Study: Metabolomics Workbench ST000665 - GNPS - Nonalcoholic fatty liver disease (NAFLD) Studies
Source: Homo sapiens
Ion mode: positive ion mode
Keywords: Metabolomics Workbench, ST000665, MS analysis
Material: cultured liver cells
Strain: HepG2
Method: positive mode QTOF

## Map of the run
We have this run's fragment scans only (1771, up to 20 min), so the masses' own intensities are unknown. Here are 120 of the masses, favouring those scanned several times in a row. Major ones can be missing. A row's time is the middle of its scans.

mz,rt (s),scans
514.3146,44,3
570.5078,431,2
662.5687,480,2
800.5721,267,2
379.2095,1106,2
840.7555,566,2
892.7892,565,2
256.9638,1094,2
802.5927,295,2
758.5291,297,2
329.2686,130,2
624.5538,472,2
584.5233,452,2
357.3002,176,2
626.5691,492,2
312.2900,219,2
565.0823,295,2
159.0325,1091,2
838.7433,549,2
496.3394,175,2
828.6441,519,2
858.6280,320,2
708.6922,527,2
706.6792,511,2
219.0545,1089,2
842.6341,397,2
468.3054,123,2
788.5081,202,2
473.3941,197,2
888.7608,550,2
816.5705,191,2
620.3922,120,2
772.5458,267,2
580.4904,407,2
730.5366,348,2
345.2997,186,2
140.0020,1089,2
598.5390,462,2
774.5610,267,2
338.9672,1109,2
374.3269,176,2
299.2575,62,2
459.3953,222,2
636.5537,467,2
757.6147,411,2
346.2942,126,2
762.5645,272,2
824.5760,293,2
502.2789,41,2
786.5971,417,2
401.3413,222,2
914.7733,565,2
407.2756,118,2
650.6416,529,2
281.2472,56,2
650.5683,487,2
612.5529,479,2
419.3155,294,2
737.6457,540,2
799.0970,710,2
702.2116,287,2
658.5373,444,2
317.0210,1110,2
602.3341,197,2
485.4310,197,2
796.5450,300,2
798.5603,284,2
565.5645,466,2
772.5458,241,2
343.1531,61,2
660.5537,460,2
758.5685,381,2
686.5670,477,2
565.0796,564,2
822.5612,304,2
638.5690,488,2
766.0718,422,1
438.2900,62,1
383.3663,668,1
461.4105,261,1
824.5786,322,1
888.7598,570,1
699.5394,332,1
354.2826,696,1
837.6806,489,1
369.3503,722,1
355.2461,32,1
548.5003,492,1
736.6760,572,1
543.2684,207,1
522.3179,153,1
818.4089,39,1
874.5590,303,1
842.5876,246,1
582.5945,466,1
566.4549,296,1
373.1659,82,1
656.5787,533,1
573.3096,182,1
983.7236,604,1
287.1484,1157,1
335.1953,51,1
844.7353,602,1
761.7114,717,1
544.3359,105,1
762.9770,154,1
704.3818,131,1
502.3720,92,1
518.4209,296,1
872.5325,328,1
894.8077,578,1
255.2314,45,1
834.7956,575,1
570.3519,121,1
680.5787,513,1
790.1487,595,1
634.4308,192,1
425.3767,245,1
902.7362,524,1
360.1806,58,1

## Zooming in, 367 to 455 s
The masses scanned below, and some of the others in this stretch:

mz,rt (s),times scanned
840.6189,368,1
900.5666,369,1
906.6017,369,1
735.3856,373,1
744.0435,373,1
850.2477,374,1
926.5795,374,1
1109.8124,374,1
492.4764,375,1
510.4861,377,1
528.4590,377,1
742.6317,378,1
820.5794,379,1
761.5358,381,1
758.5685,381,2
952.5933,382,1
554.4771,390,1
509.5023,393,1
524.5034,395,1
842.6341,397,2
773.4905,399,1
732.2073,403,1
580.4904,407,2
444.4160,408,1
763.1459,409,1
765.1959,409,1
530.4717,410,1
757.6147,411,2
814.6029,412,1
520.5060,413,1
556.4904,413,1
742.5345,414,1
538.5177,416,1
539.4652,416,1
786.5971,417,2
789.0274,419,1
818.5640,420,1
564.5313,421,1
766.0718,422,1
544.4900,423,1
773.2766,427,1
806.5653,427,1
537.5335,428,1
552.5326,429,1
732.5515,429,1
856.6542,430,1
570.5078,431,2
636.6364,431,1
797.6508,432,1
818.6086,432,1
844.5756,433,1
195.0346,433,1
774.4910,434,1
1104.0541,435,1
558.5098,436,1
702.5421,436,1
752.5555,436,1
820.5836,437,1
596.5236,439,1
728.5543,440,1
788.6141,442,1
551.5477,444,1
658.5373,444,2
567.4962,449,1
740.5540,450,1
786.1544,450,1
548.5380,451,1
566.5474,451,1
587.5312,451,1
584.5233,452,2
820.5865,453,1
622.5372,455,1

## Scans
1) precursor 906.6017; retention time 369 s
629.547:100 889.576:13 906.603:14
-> Tentatively the lipid PI 38:3 (C47H85O13P, [M+NH4]+). (p = 0.50).
Peak formulas, by exact mass: 889.576: C47H86O13P+; 906.603: C47H89NO13P+ precursor

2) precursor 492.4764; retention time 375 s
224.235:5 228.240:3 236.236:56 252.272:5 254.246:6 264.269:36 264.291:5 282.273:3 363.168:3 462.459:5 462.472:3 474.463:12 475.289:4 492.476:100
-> Best ion formula, uncertain: C32H62NO2+. This ion alone may not settle the call. (p = 0.89).
Peak formulas, by exact mass: 236.236: C16H30N+; 254.246: C16H32NO+; 264.269: C18H34N+; 462.472: C31H60NO+; 492.476: C32H62NO2+ precursor

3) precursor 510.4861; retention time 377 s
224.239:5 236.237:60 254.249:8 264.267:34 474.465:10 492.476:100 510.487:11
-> ceramide; Cer 32:1;O2; C32H63NO3; [M+H]+. Only the total of carbons and double bonds is known.
Peak formulas, by exact mass: 224.239: C15H30N+; 236.237: C16H30N+; 254.249: C16H32NO+; 264.267: C18H34N+; 474.465: C32H60NO+; 492.476: C32H62NO2+; 510.487: C32H64NO3+ precursor

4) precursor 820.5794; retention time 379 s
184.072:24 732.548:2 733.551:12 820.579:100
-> Best ion formula, uncertain: C47H83NO8P+. (p = 0.85). Likely class: Glycerophospholipids.
Peak formulas, by exact mass: 184.072: C5H15NO4P+; 733.551: C44H78O6P+; 820.579: C47H83NO8P+ precursor

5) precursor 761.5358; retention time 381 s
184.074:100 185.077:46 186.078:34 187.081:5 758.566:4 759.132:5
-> Best ion formula, uncertain: C40H78N2O9P+. (p = 0.79).
Peak formulas, by exact mass: 184.074: C5H15NO4P+

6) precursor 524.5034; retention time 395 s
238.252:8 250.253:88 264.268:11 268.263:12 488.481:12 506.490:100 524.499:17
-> Tentatively the lipid Cer 33:1;O2 (C33H65NO3, [M+H]+). (p = 0.52).
Peak formulas, by exact mass: 238.252: C16H32N+; 250.253: C17H32N+; 264.268: C18H34N+; 268.263: C17H34NO+; 488.481: C33H62NO+; 506.490: C33H64NO2+; 524.499: C33H66NO3+ precursor

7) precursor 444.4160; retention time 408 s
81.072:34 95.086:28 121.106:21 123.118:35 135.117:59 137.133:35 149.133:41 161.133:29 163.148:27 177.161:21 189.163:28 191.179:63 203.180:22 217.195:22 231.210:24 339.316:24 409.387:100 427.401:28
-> Ion C30H54NO+, likely [M+NH4]+ of C30H50O; structure open. (p = 0.85). Likely class: Prenol lipids.
Peak formulas, by exact mass: 95.086: C7H11+; 123.118: C9H15+; 135.117: C10H15+; 137.133: C10H17+; 149.133: C11H17+; 161.133: C12H17+; 163.148: C12H19+; 189.163: C14H21+; 191.179: C14H23+; 203.180: C15H23+; 217.195: C16H25+; 231.210: C17H27+; 409.387: C30H49+

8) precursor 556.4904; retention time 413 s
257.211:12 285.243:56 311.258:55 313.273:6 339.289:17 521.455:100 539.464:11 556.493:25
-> Fragments are those of a diacylglycerol. Mass fits DG 14:0_16:1, C33H62O5, as [M+NH4]+. Double-bond positions are not determined.
Peak formulas, by exact mass: 257.211: C15H29O3+; 285.243: C17H33O3+; 311.258: C19H35O3+; 313.273: C19H37O3+; 339.289: C21H39O3+; 521.455: C33H61O4+; 539.464: C33H63O5+; 556.493: C33H66NO5+ precursor

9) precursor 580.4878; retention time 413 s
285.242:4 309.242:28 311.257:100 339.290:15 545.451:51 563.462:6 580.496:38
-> Best ion formula, uncertain: C35H66NO5+.
Peak formulas, by exact mass: 285.242: C17H33O3+; 309.242: C19H33O3+; 311.257: C19H35O3+; 339.290: C21H39O3+; 580.496: C35H66NO5+ precursor

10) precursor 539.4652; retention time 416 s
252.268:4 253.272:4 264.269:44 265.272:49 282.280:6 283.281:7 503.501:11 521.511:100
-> Appears at about the same time as scan 8, and the two masses fit one molecule, C33H62O5, as [M+NH4]+ there and [M+H]+ here. That would make the ion C33H63O5+.

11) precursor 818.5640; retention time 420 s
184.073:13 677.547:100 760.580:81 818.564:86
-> Composition C47H81NO8P+; not identified further.

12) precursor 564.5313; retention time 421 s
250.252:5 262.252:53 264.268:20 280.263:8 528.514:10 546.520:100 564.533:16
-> Composition C36H70NO3+; not identified further.

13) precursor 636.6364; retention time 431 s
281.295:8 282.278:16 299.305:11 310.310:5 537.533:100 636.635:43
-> Ranked ion formulas (unconfirmed): C40H82N3O2+ 0.10. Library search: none.

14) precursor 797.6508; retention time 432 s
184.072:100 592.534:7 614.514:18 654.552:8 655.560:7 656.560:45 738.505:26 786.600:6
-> Probably SM 41:3;O2, C46H89N2O6P, as [M+H]+. (p = 0.87).
Peak formulas, by exact mass: 184.072: C5H15NO4P+

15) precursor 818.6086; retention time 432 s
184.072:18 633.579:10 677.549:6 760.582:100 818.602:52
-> Best ion formula, uncertain: C48H85NO7P+. (p = 0.70)

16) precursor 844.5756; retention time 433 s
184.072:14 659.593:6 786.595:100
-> Best ion formula, uncertain: C49H83NO8P+. A better scan would help confirm this. (p = 0.71).
Peak formulas, by exact mass: 184.072: C5H15NO4P+

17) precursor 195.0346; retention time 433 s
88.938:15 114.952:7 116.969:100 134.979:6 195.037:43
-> Reads as inorganic or metal-containing ion. (p = 0.80)

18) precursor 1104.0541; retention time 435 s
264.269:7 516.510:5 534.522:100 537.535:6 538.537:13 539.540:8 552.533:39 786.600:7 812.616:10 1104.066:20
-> Best ion formula, uncertain: C70H139N2O6+. Some main peaks are unassigned, so the spectrum may be mixed.

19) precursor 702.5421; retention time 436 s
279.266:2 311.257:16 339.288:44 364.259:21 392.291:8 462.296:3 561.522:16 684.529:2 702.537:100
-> [M+H]+ of C39H76NO7P. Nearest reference: PE O-34:2; the fit is partial. Compound class: ether phosphatidylethanolamine.
Peak formulas, by exact mass: 311.257: C19H35O3+; 339.288: C21H39O3+; 364.259: C18H39NO4P+; 392.291: C20H43NO4P+; 684.529: C39H75NO6P+; 702.537: C39H77NO7P+ precursor

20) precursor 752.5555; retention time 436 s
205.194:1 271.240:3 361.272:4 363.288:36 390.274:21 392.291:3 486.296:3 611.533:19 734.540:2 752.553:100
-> [M+H]+ of C43H78NO7P. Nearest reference: PE O-38:5; the fit is partial. Only the total of carbons and double bonds is known. (ether phosphatidylethanolamine).
Peak formulas, by exact mass: 361.272: C23H37O3+; 363.288: C23H39O3+; 390.274: C20H41NO4P+; 392.291: C20H43NO4P+; 752.553: C43H79NO7P+ precursor

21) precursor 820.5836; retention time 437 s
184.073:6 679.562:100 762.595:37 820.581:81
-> Best ion formula, uncertain: C47H83NO8P+. (p = 0.88). Likely class: Glycerophospholipids.
Peak formulas, by exact mass: 184.073: C5H15NO4P+; 820.581: C47H83NO8P+ precursor

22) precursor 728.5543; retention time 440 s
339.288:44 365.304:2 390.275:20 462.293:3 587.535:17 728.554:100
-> Tentatively the lipid PE O-36:3 (C41H78NO7P, [M+H]+). (p = 0.55).
Peak formulas, by exact mass: 339.288: C21H39O3+; 365.304: C23H41O3+; 390.275: C20H41NO4P+; 728.554: C41H79NO7P+ precursor

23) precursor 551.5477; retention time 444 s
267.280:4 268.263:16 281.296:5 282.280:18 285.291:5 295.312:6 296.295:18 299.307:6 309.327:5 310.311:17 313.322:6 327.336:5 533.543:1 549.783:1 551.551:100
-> [M+H]+ of C35H70N2O2; a weak lead is N-[2-(hexadecanoylamino)ethyl]heptadecanamide, CCCCCCCCCCCCCCCCC(=O)NCCNC(=O)CCCCCCCCCCCCCCC or something close to it. (p = 0.57). Likely class: Fatty Acyls.
Peak formulas, by exact mass: 267.280: C17H35N2+; 268.263: C17H34NO+; 281.296: C18H37N2+; 282.280: C18H36NO+; 285.291: C17H37N2O+; 295.312: C19H39N2+; 296.295: C19H38NO+; 299.307: C18H39N2O+; 309.327: C20H41N2+; 310.311: C20H40NO+; 313.322: C19H41N2O+; 327.336: C20H43N2O+; 533.543: C35H69N2O+; 551.551: C35H71N2O2+ precursor

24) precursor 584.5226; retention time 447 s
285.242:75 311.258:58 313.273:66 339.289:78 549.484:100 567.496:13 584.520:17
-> [M+NH4]+ of DG 32:1, C35H66O5 (rule-based lipid annotation). Only the total of carbons and double bonds is known.
Peak formulas, by exact mass: 285.242: C17H33O3+; 311.258: C19H35O3+; 313.273: C19H37O3+; 339.289: C21H39O3+; 567.496: C35H67O5+; 584.520: C35H70NO5+ precursor

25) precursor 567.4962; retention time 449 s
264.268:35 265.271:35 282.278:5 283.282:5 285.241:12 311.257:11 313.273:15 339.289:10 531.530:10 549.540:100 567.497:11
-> Appears at about the same time as scan 24, and the two masses fit one molecule, C35H66O5, as [M+NH4]+ there and [M+H]+ here. That would make the ion C35H67O5+.

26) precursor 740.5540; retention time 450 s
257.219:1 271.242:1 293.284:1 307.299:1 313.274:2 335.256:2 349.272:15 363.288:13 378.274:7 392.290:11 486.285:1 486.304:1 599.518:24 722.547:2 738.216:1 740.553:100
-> No formula scored well. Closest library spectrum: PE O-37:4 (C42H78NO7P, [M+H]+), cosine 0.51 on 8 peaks; too weak to name it.

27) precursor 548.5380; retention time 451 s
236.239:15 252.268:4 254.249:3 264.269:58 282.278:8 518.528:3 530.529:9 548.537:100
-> Composition C36H70NO2+; not identified further. (p = 1.00). Likely class: Sphingolipids.
Peak formulas, by exact mass: 236.239: C16H30N+; 252.268: C17H34N+; 254.249: C16H32NO+; 264.269: C18H34N+; 282.278: C18H36NO+; 518.528: C35H68NO+; 530.529: C36H68NO+; 548.537: C36H70NO2+ precursor

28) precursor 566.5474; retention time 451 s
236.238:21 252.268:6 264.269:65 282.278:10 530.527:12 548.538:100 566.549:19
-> ceramide; Cer 36:1;O2; C36H71NO3; [M+H]+.
Peak formulas, by exact mass: 236.238: C16H30N+; 252.268: C17H34N+; 264.269: C18H34N+; 282.278: C18H36NO+; 530.527: C36H68NO+; 548.538: C36H70NO2+; 566.549: C36H72NO3+ precursor

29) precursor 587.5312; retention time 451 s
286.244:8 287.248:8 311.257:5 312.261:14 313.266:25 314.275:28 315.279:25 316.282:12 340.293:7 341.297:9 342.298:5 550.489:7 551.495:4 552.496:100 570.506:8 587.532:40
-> Mass differences fit H2O + NH3 to 552.496. Ranked ion formulas (unconfirmed): C34H71N2O5+ 0.70. If right, neutral C34H67NO5, [M+NH4]+. Assuming C34H71N2O5+: peaks explained: 570.506 C34H68NO5+, 552.496 C34H66NO4+, 342.298 C20H40NO3+, 315.279 C21H35N2+, 313.266 C21H33N2+, 311.257 C19H35O3+, 287.248 C19H31N2+. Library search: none.

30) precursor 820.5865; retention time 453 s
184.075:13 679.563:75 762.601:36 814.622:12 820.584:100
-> Best ion formula, uncertain: C47H83NO8P+.

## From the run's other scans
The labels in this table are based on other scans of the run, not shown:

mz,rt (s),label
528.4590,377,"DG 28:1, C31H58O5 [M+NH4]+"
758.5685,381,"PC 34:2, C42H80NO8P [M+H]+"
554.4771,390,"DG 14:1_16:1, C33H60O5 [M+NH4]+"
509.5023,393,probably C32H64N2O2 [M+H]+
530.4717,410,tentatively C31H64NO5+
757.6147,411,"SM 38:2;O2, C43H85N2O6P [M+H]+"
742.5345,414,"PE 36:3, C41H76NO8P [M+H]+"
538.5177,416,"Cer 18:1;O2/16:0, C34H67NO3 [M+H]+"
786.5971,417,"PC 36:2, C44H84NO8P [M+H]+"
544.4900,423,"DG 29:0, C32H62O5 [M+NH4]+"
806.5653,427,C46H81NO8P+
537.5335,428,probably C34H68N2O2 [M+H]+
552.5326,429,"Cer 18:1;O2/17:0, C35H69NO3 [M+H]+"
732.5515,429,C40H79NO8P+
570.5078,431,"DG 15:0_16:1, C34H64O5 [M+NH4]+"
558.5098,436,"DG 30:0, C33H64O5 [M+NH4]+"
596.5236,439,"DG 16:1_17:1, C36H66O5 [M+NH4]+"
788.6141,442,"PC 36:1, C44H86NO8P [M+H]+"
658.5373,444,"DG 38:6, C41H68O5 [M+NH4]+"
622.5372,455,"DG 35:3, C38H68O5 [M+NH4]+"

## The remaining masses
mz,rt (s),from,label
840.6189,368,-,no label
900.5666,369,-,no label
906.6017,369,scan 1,"tentatively PI 38:3, C47H85O13P [M+NH4]+"
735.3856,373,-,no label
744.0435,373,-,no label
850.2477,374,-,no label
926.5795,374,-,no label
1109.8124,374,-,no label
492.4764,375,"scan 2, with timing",probably [M+H-H2O]+ of the molecule that gives 510.4861 (Cer 32:1;O2)
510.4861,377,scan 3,"Cer 32:1;O2, C32H63NO3 [M+H]+"
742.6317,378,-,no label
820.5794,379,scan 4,tentatively C47H83NO8P+
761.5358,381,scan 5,tentatively C40H78N2O9P+
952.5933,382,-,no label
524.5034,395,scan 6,"tentatively Cer 33:1;O2, C33H65NO3 [M+H]+"
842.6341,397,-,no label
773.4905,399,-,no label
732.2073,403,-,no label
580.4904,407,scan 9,tentatively C35H66NO5+
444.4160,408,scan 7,probably C30H50O [M+NH4]+
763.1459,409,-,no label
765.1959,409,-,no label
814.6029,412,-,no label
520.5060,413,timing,probably [M+H-H2O]+ of the molecule that gives 538.5177 (Cer 18:1;O2/16:0)
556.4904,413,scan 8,"DG 14:0_16:1, C33H62O5 [M+NH4]+"
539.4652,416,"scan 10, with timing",probably [M+H]+ of the molecule that gives 556.4904 (DG 14:0_16:1)
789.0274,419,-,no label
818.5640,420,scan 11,probably C47H81NO8P+
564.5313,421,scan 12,probably C36H70NO3+
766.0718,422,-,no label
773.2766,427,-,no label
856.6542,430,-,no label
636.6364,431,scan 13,no label
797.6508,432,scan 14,"likely SM 41:3;O2, C46H89N2O6P [M+H]+"
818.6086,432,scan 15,tentatively C48H85NO7P+
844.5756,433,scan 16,tentatively C49H83NO8P+
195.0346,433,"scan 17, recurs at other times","probably an inorganic or metal-containing ion (perhaps background, or a peak's tail)"
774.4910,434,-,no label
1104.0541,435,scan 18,tentatively C70H139N2O6+ (the spectrum may be mixed)
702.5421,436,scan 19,"tentatively PE O-34:2 or an isomer, C39H76NO7P [M+H]+"
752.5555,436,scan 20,"tentatively PE O-38:5 or an isomer, C43H78NO7P [M+H]+"
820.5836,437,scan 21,tentatively C47H83NO8P+
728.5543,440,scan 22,"tentatively PE O-36:3, C41H78NO7P [M+H]+"
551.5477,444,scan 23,"tentatively N-[2-(hexadecanoylamino)ethyl]heptadecanamide or an isomer, C35H70N2O2 [M+H]+, usually a lab contaminant"
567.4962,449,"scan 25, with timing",probably [M+H]+ of the molecule that gives 584.5233 (DG 32:1)
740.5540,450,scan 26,no label
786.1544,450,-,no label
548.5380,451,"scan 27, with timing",probably [M+H-H2O]+ of the molecule that gives 566.5474 (Cer 36:1;O2)
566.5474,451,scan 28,"Cer 36:1;O2, C36H71NO3 [M+H]+"
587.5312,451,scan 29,no label
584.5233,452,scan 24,"DG 32:1, C35H66O5 [M+NH4]+"
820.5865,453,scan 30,tentatively C47H83NO8P+

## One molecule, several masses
- At 377 s, 2 masses probably come from one molecule, Cer 32:1;O2 (C32H63NO3): 510.4861 [M+H]+ and 492.4764 [M+H-H2O]+.
- At 413 s, 2 masses probably come from one molecule, DG 14:0_16:1 (C33H62O5): 556.4904 [M+NH4]+ and 539.4652 [M+H]+.
- At 416 s, 2 masses probably come from one molecule, Cer 18:1;O2/16:0 (C34H67NO3): 538.5177 [M+H]+ and 520.5060 [M+H-H2O]+.
- At 451 s, 2 masses probably come from one molecule, Cer 36:1;O2 (C36H71NO3): 566.5474 [M+H]+ and 548.5380 [M+H-H2O]+.
- At 452 s, 2 masses probably come from one molecule, DG 32:1 (C35H66O5): 584.5233 [M+NH4]+ and 567.4962 [M+H]+.